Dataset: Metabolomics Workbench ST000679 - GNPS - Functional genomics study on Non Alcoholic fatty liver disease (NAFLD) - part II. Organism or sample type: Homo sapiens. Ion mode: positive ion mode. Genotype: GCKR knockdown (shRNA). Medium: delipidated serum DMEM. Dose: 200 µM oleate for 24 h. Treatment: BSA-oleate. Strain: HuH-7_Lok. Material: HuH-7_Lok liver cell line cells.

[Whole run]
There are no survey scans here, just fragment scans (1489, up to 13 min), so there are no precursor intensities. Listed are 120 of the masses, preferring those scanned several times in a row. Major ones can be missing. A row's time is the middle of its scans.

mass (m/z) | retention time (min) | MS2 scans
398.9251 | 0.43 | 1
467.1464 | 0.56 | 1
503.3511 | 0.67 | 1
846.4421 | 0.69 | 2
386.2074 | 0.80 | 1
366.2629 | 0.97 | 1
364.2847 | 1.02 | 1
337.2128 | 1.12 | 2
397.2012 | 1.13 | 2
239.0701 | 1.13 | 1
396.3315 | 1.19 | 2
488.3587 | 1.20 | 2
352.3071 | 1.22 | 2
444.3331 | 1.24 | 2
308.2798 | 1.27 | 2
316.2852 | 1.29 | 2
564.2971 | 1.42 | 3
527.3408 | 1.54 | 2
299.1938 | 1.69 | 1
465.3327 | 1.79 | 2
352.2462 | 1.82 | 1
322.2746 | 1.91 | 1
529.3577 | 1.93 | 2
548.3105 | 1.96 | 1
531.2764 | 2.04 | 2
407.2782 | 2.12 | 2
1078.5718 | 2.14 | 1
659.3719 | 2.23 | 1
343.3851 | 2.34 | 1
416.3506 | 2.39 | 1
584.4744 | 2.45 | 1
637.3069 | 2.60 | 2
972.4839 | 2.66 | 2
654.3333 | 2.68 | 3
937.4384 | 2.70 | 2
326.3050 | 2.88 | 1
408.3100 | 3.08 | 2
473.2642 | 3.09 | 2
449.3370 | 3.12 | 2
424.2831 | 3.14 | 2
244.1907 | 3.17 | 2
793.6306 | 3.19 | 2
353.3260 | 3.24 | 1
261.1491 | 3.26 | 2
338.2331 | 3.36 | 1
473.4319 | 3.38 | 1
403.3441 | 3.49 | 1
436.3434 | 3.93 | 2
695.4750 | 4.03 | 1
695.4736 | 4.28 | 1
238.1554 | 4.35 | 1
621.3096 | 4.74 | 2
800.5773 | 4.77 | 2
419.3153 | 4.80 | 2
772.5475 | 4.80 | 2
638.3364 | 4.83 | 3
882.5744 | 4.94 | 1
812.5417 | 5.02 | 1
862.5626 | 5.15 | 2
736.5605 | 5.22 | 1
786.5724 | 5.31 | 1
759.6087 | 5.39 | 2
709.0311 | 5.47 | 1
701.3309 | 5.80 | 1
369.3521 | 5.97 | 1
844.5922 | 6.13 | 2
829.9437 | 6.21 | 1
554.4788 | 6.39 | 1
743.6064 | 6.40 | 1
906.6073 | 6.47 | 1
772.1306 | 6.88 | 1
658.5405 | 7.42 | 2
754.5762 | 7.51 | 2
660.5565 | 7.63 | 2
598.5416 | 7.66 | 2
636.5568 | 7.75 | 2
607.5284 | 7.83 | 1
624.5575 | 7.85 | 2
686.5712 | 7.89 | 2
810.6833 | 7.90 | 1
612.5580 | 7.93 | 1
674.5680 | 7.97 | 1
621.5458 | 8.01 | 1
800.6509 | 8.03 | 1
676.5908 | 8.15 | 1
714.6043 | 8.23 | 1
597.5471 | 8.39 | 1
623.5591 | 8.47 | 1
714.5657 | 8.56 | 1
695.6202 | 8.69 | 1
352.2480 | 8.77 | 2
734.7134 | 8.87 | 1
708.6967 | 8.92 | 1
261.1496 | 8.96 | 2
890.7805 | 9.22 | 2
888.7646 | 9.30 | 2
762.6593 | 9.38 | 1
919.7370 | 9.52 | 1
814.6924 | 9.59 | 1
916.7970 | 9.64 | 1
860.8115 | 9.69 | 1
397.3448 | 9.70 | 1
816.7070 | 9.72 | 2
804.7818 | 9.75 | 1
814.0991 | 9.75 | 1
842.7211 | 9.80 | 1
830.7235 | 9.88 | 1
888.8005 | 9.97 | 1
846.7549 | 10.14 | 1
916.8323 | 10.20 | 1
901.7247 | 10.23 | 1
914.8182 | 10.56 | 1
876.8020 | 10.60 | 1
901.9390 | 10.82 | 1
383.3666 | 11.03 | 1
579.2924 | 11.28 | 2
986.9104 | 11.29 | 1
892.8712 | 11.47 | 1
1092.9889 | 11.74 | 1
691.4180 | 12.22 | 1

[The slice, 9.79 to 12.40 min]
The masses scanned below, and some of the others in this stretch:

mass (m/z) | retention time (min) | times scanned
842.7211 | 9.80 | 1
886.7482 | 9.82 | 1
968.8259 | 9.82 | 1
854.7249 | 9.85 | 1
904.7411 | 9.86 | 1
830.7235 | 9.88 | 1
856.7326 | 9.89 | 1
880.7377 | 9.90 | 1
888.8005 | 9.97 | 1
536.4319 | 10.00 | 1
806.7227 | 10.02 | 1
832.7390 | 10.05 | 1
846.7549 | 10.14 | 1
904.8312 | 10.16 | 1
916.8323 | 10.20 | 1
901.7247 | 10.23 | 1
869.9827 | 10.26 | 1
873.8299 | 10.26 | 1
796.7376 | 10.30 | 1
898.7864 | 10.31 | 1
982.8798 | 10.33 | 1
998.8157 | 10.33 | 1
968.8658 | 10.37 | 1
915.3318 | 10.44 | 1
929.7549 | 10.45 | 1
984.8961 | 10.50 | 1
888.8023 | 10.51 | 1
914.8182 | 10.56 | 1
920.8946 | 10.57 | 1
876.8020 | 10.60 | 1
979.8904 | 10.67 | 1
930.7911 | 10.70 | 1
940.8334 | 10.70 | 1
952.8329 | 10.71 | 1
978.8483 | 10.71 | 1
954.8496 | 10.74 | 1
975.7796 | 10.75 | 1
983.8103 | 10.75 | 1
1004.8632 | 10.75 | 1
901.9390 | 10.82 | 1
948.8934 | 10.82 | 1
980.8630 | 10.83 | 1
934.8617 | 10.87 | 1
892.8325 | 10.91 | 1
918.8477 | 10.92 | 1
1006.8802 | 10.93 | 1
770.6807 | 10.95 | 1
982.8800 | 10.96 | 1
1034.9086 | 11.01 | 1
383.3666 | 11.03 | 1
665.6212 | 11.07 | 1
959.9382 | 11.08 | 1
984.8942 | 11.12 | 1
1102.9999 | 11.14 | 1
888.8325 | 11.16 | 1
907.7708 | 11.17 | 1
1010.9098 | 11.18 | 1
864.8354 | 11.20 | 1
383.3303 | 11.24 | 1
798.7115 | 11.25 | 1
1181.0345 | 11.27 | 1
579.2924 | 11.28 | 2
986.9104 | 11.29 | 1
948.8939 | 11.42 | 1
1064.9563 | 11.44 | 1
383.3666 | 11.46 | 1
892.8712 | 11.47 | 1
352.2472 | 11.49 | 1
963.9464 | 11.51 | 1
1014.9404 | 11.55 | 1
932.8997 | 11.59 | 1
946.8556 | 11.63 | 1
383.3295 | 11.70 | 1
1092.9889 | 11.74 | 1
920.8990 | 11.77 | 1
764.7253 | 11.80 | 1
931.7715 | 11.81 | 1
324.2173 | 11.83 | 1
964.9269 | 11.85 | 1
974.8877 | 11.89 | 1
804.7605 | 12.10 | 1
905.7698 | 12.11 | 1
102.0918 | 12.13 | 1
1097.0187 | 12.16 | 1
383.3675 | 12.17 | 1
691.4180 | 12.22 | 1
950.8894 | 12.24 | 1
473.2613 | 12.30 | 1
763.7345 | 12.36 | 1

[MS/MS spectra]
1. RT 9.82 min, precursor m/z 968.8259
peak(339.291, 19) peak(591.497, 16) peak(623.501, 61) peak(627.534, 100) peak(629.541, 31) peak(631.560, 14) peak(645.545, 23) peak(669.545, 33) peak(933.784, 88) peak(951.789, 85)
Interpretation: Tentative composition C61H110NO7+.
Peaks:
  591.497 = C37H67O5+
  623.501 = C41H67O4+
  627.534 = C41H71O4+
  645.545 = C41H73O5+
  669.545 = C43H73O5+
  933.784 = C61H105O6+ (H2O + NH3 lost)

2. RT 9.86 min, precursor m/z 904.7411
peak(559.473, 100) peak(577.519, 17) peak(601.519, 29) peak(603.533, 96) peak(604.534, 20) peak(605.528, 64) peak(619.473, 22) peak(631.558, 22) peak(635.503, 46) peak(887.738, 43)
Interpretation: Tentative composition C58H98NO6+. Class: Glycerolipids.
Peaks:
  559.473 = C36H63O4+
  577.519 = C37H69O4+
  601.519 = C39H69O4+
  603.533 = C39H71O4+
  605.528 = C42H69O2+
  619.473 = C41H63O4+
  635.503 = C42H67O4+
  887.738 = C58H97NO5+•

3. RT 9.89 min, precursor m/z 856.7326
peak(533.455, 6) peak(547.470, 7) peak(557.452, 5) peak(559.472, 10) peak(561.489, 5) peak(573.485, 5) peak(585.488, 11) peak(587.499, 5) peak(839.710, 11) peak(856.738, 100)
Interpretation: Tentative composition C54H98NO6+.
Peaks:
  533.455 = C34H61O4+
  547.470 = C35H63O4+
  557.452 = C36H61O4+
  559.472 = C36H63O4+
  561.489 = C36H65O4+
  573.485 = C37H65O4+
  585.488 = C38H65O4+
  587.499 = C38H67O4+
  839.710 = C54H95O6+ (NH3 lost)
  856.738 = precursor

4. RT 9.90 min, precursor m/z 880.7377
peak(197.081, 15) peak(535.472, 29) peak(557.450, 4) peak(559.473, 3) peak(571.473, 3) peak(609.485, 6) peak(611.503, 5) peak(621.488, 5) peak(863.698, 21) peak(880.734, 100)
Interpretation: Formula only (level 4): ion C56H98NO6+; adduct uncertain.
Peaks:
  197.081 = C10H13O4+
  535.472 = C34H63O4+
  559.473 = C36H63O4+
  571.473 = C37H63O4+
  609.485 = C40H65O4+
  611.503 = C40H67O4+
  621.488 = C41H65O4+
  880.734 = precursor

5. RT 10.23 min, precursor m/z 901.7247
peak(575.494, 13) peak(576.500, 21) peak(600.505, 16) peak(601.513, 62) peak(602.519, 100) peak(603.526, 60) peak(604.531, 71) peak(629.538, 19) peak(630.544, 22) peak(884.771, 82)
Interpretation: Composition C57H98NaO6+; not identified further. Another ion of the same compound would help confirm this.

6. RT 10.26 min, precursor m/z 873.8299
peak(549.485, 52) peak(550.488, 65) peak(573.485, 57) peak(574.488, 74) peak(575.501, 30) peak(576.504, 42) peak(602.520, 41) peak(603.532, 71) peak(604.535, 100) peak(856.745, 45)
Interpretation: Tentative composition C57H109O5+. Much of the strong signal is not assigned to this ion.

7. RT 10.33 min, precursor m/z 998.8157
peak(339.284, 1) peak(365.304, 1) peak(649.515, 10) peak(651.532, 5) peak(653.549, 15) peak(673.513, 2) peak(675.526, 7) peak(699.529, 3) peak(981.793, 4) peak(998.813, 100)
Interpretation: Composition C65H108NO6+; not identified further. Class: Glycerolipids.
Peaks:
  365.304 = C23H41O3+
  649.515 = C43H69O4+
  651.532 = C43H71O4+
  653.549 = C43H73O4+
  675.526 = C44H69NO4+•
  699.529 = C47H71O4+
  981.793 = C65H105O6+ (NH3 lost)
  998.813 = precursor

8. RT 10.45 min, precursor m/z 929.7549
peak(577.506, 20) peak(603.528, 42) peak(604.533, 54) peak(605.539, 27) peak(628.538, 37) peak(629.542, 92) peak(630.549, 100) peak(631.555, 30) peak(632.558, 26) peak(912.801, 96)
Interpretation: Composition C59H102NaO6+; not identified further. Another ion of the same compound would help confirm this.

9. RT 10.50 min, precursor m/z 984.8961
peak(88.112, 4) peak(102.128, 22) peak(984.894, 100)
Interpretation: Tentative composition C63H118NO6+. This scan alone may not settle the call.

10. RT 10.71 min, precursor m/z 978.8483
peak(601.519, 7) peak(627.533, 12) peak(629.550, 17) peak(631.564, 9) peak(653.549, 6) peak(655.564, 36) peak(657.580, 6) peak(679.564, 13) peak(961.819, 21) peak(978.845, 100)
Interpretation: Level 3: TG 60:7 | C63H108O6 | [M+NH4]+.
Peaks:
  601.519 = C39H69O4+
  627.533 = C41H71O4+
  629.550 = C41H73O4+
  631.564 = C41H75O4+
  653.549 = C43H73O4+
  655.564 = C43H75O4+
  657.580 = C43H77O4+
  679.564 = C45H75O4+
  961.819 = C63H109O6+ (NH3 lost)
  978.845 = precursor

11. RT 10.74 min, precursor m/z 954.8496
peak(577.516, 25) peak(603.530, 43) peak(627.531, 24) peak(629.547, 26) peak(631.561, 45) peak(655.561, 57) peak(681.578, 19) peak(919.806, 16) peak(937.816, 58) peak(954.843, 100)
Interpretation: [M+NH4]+ of TG 58:5, C61H108O6 (rule-based lipid annotation). Sum composition; the individual chains are not resolved.
Peaks:
  577.516 = C37H69O4+
  603.530 = C39H71O4+
  627.531 = C41H71O4+
  629.547 = C41H73O4+
  631.561 = C41H75O4+
  655.561 = C43H75O4+
  681.578 = C45H77O4+
  919.806 = C61H107O5+ (H2O + NH3 lost)
  937.816 = C61H109O6+ (NH3 lost)
  954.843 = precursor

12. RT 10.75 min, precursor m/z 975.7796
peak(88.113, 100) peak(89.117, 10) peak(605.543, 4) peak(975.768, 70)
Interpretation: Comes out with scan 11, and together they fit one molecule, C61H108O6, as [M+NH4]+ there and [M+K]+ here. So this ion is probably C61H108KO6+.

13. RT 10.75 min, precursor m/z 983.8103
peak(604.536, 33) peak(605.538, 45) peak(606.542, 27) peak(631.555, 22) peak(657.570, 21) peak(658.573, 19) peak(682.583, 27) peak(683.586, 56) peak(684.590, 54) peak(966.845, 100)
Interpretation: Elutes with scan 10, and the two masses fit one molecule, C63H108O6, as [M+NH4]+ there and [M+Na]+ here. The ion is then C63H108NaO6+.

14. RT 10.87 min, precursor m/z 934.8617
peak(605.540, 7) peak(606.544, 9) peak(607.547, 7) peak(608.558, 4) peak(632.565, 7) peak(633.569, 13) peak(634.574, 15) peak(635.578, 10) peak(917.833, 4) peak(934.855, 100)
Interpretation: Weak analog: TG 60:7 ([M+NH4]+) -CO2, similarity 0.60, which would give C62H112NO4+. Neutral losses: NH3 to 917.833.

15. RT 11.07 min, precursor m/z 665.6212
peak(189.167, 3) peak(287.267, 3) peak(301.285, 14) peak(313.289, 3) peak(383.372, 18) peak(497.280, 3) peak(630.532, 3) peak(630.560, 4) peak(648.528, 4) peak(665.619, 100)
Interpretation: Tentative composition C46H81O2+.

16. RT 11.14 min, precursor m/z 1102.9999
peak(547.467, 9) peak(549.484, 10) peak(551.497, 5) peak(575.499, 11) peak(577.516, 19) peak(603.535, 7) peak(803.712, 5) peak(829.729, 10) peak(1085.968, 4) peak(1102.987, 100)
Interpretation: Tentative composition C69H132NO8+.

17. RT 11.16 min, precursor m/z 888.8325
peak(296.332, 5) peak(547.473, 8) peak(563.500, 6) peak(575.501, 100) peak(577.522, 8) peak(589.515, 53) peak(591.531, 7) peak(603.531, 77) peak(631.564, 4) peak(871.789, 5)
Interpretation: Likely formula C57H106O5 ([M+NH4]+, ion C57H110NO5+). Class: Glycerolipids. This scan alone may not settle the call.
Peaks:
  296.332 = C20H42N+
  547.473 = C35H63O4+
  563.500 = C36H67O4+
  575.501 = C37H67O4+
  577.522 = C37H69O4+
  589.515 = C38H69O4+
  591.531 = C38H71O4+
  603.531 = C39H71O4+
  631.564 = C41H75O4+

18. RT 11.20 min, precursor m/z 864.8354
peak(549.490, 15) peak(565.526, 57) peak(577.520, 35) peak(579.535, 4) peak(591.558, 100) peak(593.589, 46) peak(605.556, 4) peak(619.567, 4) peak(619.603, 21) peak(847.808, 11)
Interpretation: Tentative composition C55H110NO5+.
Peaks:
  579.535 = C37H71O4+
  593.589 = C39H77O3+
  619.603 = C41H79O3+
  847.808 = C55H107O5+ (NH3 lost)

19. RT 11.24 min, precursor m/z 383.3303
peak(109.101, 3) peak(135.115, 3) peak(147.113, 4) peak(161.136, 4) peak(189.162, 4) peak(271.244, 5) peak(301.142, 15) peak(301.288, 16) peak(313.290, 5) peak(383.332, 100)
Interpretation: Tentative composition C27H43O+. This spectrum alone may not be enough to confirm it.

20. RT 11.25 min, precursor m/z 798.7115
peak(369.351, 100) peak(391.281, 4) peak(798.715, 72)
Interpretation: Probably CE 28:6, C55H88O2, as [M+NH4]+.
Peaks:
  369.351 = C27H45+
  798.715 = precursor

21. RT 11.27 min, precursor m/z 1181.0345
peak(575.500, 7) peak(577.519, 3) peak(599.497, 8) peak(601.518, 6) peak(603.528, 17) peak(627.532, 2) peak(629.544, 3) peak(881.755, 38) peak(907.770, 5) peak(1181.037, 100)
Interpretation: Tentative composition C75H138NO8+. Class: Glycerolipids.
Peaks:
  881.755 = C57H101O6+
  907.770 = C59H103O6+
  1181.037 = precursor

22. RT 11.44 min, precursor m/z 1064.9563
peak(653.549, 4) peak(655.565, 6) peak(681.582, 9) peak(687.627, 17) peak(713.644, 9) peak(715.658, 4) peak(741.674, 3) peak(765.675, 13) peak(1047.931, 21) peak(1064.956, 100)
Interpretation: Likely formula C69H122O6 ([M+NH4]+, ion C69H126NO6+). Class: Glycerolipids.
Peaks:
  653.549 = C43H73O4+
  655.565 = C43H75O4+
  681.582 = C45H77O4+
  687.627 = C45H83O4+
  713.644 = C47H85O4+
  715.658 = C47H87O4+
  741.674 = C49H89O4+
  765.675 = C51H89O4+
  1047.931 = C69H123O6+ (NH3 lost)
  1064.956 = precursor

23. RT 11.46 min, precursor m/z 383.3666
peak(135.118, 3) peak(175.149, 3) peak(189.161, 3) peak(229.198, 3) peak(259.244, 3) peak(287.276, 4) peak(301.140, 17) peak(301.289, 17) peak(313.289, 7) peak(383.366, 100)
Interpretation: By mass alone: 135.118 C10H15+.

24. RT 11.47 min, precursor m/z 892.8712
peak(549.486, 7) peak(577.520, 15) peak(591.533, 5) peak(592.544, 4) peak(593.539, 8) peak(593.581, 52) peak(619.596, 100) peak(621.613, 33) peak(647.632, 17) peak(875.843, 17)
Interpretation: Tentative composition C57H114NO5+. This spectrum alone may not be enough to confirm it.

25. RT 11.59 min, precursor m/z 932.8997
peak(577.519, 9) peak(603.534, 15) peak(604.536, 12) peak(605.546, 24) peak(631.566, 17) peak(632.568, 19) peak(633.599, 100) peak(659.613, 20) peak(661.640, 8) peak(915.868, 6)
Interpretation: Tentative composition C60H118NO5+.

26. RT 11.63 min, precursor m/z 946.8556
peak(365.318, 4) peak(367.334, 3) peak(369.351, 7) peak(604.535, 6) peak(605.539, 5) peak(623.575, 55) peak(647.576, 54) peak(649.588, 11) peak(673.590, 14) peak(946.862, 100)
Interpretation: Tentative composition C63H112NO4+.
Peaks:
  365.318 = C27H41+
  367.334 = C27H43+
  369.351 = C27H45+
  623.575 = C43H75O2+
  647.576 = C45H75O2+
  649.588 = C45H77O2+
  673.590 = C47H77O2+
  946.862 = precursor
Chance of each structure for C63H108O4 [M+NH4]+:
  CCCCCC=CCC=CCCCCCCCC(=O)OC(CC=CCCCCCCCC(=O)OC1CCC2(C)C(=CCC3C2CCC2(C)C(C(C)CCCC(C)C)CCC32)C1)CCCCCC (in silico): 15%
  something else: 85%

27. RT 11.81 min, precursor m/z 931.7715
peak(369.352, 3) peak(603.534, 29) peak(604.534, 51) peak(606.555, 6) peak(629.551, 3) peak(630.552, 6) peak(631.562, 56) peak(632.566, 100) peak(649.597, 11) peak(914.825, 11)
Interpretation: Tentative composition C59H104NaO6+.

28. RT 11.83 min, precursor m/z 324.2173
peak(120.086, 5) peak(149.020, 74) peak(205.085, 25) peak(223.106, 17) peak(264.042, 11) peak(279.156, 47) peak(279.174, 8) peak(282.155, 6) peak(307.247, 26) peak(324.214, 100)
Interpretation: Composition C18H30NO4+; not identified further. This scan alone may not settle the call.

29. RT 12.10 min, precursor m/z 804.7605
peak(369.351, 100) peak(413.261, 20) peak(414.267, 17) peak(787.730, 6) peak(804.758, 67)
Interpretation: Tentatively the lipid CE 28:3 (C55H94O2, [M+NH4]+).
Peaks:
  369.351 = C27H45+
  787.730 = C55H95O2+ (NH3 lost)
  804.758 = precursor

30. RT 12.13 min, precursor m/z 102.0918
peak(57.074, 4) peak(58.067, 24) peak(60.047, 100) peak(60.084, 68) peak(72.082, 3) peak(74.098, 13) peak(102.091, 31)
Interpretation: Tentative composition C5H12NO+.

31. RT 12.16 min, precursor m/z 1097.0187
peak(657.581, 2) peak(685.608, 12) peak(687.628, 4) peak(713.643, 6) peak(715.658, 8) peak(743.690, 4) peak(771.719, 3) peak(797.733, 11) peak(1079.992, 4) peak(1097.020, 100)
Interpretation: Tentative composition C71H134NO6+.
Peaks:
  657.581 = C43H77O4+
  685.608 = C45H81O4+
  687.628 = C45H83O4+
  713.643 = C47H85O4+
  715.658 = C47H87O4+
  743.690 = C49H91O4+
  771.719 = C51H95O4+
  797.733 = C53H97O4+
  1079.992 = C71H131O6+ (NH3 lost)
  1097.020 = precursor

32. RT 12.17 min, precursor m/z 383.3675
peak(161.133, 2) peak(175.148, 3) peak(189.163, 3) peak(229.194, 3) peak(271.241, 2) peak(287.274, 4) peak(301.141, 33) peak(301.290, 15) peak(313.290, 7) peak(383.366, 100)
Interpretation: By mass alone: 161.133 C12H17+.

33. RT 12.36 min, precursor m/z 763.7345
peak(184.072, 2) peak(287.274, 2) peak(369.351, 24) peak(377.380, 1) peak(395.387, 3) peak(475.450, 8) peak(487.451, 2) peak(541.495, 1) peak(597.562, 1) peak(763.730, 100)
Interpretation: Probably CE 26:1, C53H94O2, as [M+H]+.
Peaks:
  287.274 = C21H35+
  369.351 = C27H45+
  377.380 = C26H49O+
  395.387 = C26H51O2+
  475.450 = C32H59O2+
  487.451 = C33H59O2+
  541.495 = C37H65O2+
  597.562 = C41H73O2+
  763.730 = precursor

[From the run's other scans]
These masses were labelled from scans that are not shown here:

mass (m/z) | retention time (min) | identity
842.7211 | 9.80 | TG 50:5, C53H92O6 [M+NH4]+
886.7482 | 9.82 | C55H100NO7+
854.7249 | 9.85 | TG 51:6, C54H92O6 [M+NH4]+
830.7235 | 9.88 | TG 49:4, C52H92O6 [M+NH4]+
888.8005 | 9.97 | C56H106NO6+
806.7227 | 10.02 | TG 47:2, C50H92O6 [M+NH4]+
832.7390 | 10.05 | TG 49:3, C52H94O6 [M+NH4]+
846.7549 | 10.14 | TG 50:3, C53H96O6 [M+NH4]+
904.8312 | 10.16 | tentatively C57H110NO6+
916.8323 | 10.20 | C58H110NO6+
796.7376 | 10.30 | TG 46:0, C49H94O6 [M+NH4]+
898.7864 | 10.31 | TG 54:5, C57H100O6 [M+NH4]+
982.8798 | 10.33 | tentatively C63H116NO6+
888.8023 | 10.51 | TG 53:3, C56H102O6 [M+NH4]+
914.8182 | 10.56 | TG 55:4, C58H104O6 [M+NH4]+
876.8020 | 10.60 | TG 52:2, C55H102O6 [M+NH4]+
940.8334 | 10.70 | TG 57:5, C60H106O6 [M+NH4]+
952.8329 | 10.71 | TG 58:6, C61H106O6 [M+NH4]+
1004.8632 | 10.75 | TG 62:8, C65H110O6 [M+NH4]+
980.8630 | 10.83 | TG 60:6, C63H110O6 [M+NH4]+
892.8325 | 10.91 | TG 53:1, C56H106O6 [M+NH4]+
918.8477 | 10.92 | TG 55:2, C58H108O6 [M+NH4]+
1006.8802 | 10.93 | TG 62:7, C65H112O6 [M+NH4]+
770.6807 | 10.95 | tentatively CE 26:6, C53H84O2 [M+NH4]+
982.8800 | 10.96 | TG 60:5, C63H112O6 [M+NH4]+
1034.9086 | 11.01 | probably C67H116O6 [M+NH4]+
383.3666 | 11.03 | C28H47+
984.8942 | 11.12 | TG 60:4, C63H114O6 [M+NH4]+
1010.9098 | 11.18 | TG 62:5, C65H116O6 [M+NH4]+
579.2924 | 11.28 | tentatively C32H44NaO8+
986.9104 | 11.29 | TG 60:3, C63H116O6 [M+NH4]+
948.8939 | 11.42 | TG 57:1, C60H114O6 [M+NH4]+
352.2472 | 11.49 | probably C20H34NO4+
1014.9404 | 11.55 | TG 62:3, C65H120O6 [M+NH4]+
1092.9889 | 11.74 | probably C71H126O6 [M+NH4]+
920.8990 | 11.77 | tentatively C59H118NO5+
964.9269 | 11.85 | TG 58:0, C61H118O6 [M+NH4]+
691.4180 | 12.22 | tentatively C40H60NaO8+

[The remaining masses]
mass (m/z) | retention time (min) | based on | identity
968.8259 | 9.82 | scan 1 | tentatively C61H110NO7+
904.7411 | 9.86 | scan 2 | tentatively C58H98NO6+
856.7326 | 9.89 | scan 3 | tentatively C54H98NO6+
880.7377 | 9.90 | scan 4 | C56H98NO6+
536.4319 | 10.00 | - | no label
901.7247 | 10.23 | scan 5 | probably C57H98NaO6+
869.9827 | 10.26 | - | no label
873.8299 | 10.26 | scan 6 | tentatively C57H109O5+ (the spectrum may be mixed)
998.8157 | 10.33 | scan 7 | C65H108NO6+
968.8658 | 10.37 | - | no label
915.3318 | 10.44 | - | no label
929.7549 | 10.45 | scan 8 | probably C59H102NaO6+
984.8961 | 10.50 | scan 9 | tentatively C63H118NO6+
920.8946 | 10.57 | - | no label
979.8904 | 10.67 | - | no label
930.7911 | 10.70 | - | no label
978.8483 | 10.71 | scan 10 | TG 60:7, C63H108O6 [M+NH4]+
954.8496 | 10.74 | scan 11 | TG 58:5, C61H108O6 [M+NH4]+
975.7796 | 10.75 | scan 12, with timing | probably [M+K]+ of the molecule that gives 954.8496 (TG 58:5)
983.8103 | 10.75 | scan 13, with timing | probably [M+Na]+ of the molecule that gives 978.8483 (TG 60:7)
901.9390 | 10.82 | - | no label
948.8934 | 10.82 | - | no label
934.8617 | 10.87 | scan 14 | no label
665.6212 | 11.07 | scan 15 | tentatively C46H81O2+
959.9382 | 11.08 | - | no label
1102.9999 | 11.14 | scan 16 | tentatively C69H132NO8+
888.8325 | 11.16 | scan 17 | probably C57H106O5 [M+NH4]+
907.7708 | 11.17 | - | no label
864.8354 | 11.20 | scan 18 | tentatively C55H110NO5+
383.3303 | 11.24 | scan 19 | tentatively C27H43O+
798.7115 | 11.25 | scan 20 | likely CE 28:6, C55H88O2 [M+NH4]+
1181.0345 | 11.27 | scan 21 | tentatively C75H138NO8+
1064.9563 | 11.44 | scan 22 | probably C69H122O6 [M+NH4]+
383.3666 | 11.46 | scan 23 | no label
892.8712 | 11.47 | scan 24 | tentatively C57H114NO5+
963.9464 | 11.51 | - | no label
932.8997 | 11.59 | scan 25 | tentatively C60H118NO5+
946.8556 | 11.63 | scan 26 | tentatively C63H112NO4+
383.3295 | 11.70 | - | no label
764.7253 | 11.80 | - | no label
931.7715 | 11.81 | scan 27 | tentatively C59H104NaO6+
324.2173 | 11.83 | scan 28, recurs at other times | probably C18H30NO4+ (perhaps background, or a peak's tail)
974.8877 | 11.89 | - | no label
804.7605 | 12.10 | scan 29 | tentatively CE 28:3, C55H94O2 [M+NH4]+
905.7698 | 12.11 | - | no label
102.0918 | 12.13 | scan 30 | tentatively C5H12NO+
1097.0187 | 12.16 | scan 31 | tentatively C71H134NO6+
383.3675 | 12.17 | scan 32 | no label
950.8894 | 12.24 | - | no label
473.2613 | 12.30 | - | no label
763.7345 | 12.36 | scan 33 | likely CE 26:1, C53H94O2 [M+H]+

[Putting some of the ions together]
- At 10.71 min, 2 masses probably come from one molecule, TG 60:7 (C63H108O6): 978.8483 [M+NH4]+ and 983.8103 [M+Na]+.
- At 10.74 min, 2 masses probably come from one molecule, TG 58:5 (C61H108O6): 954.8496 [M+NH4]+ and 975.7796 [M+K]+.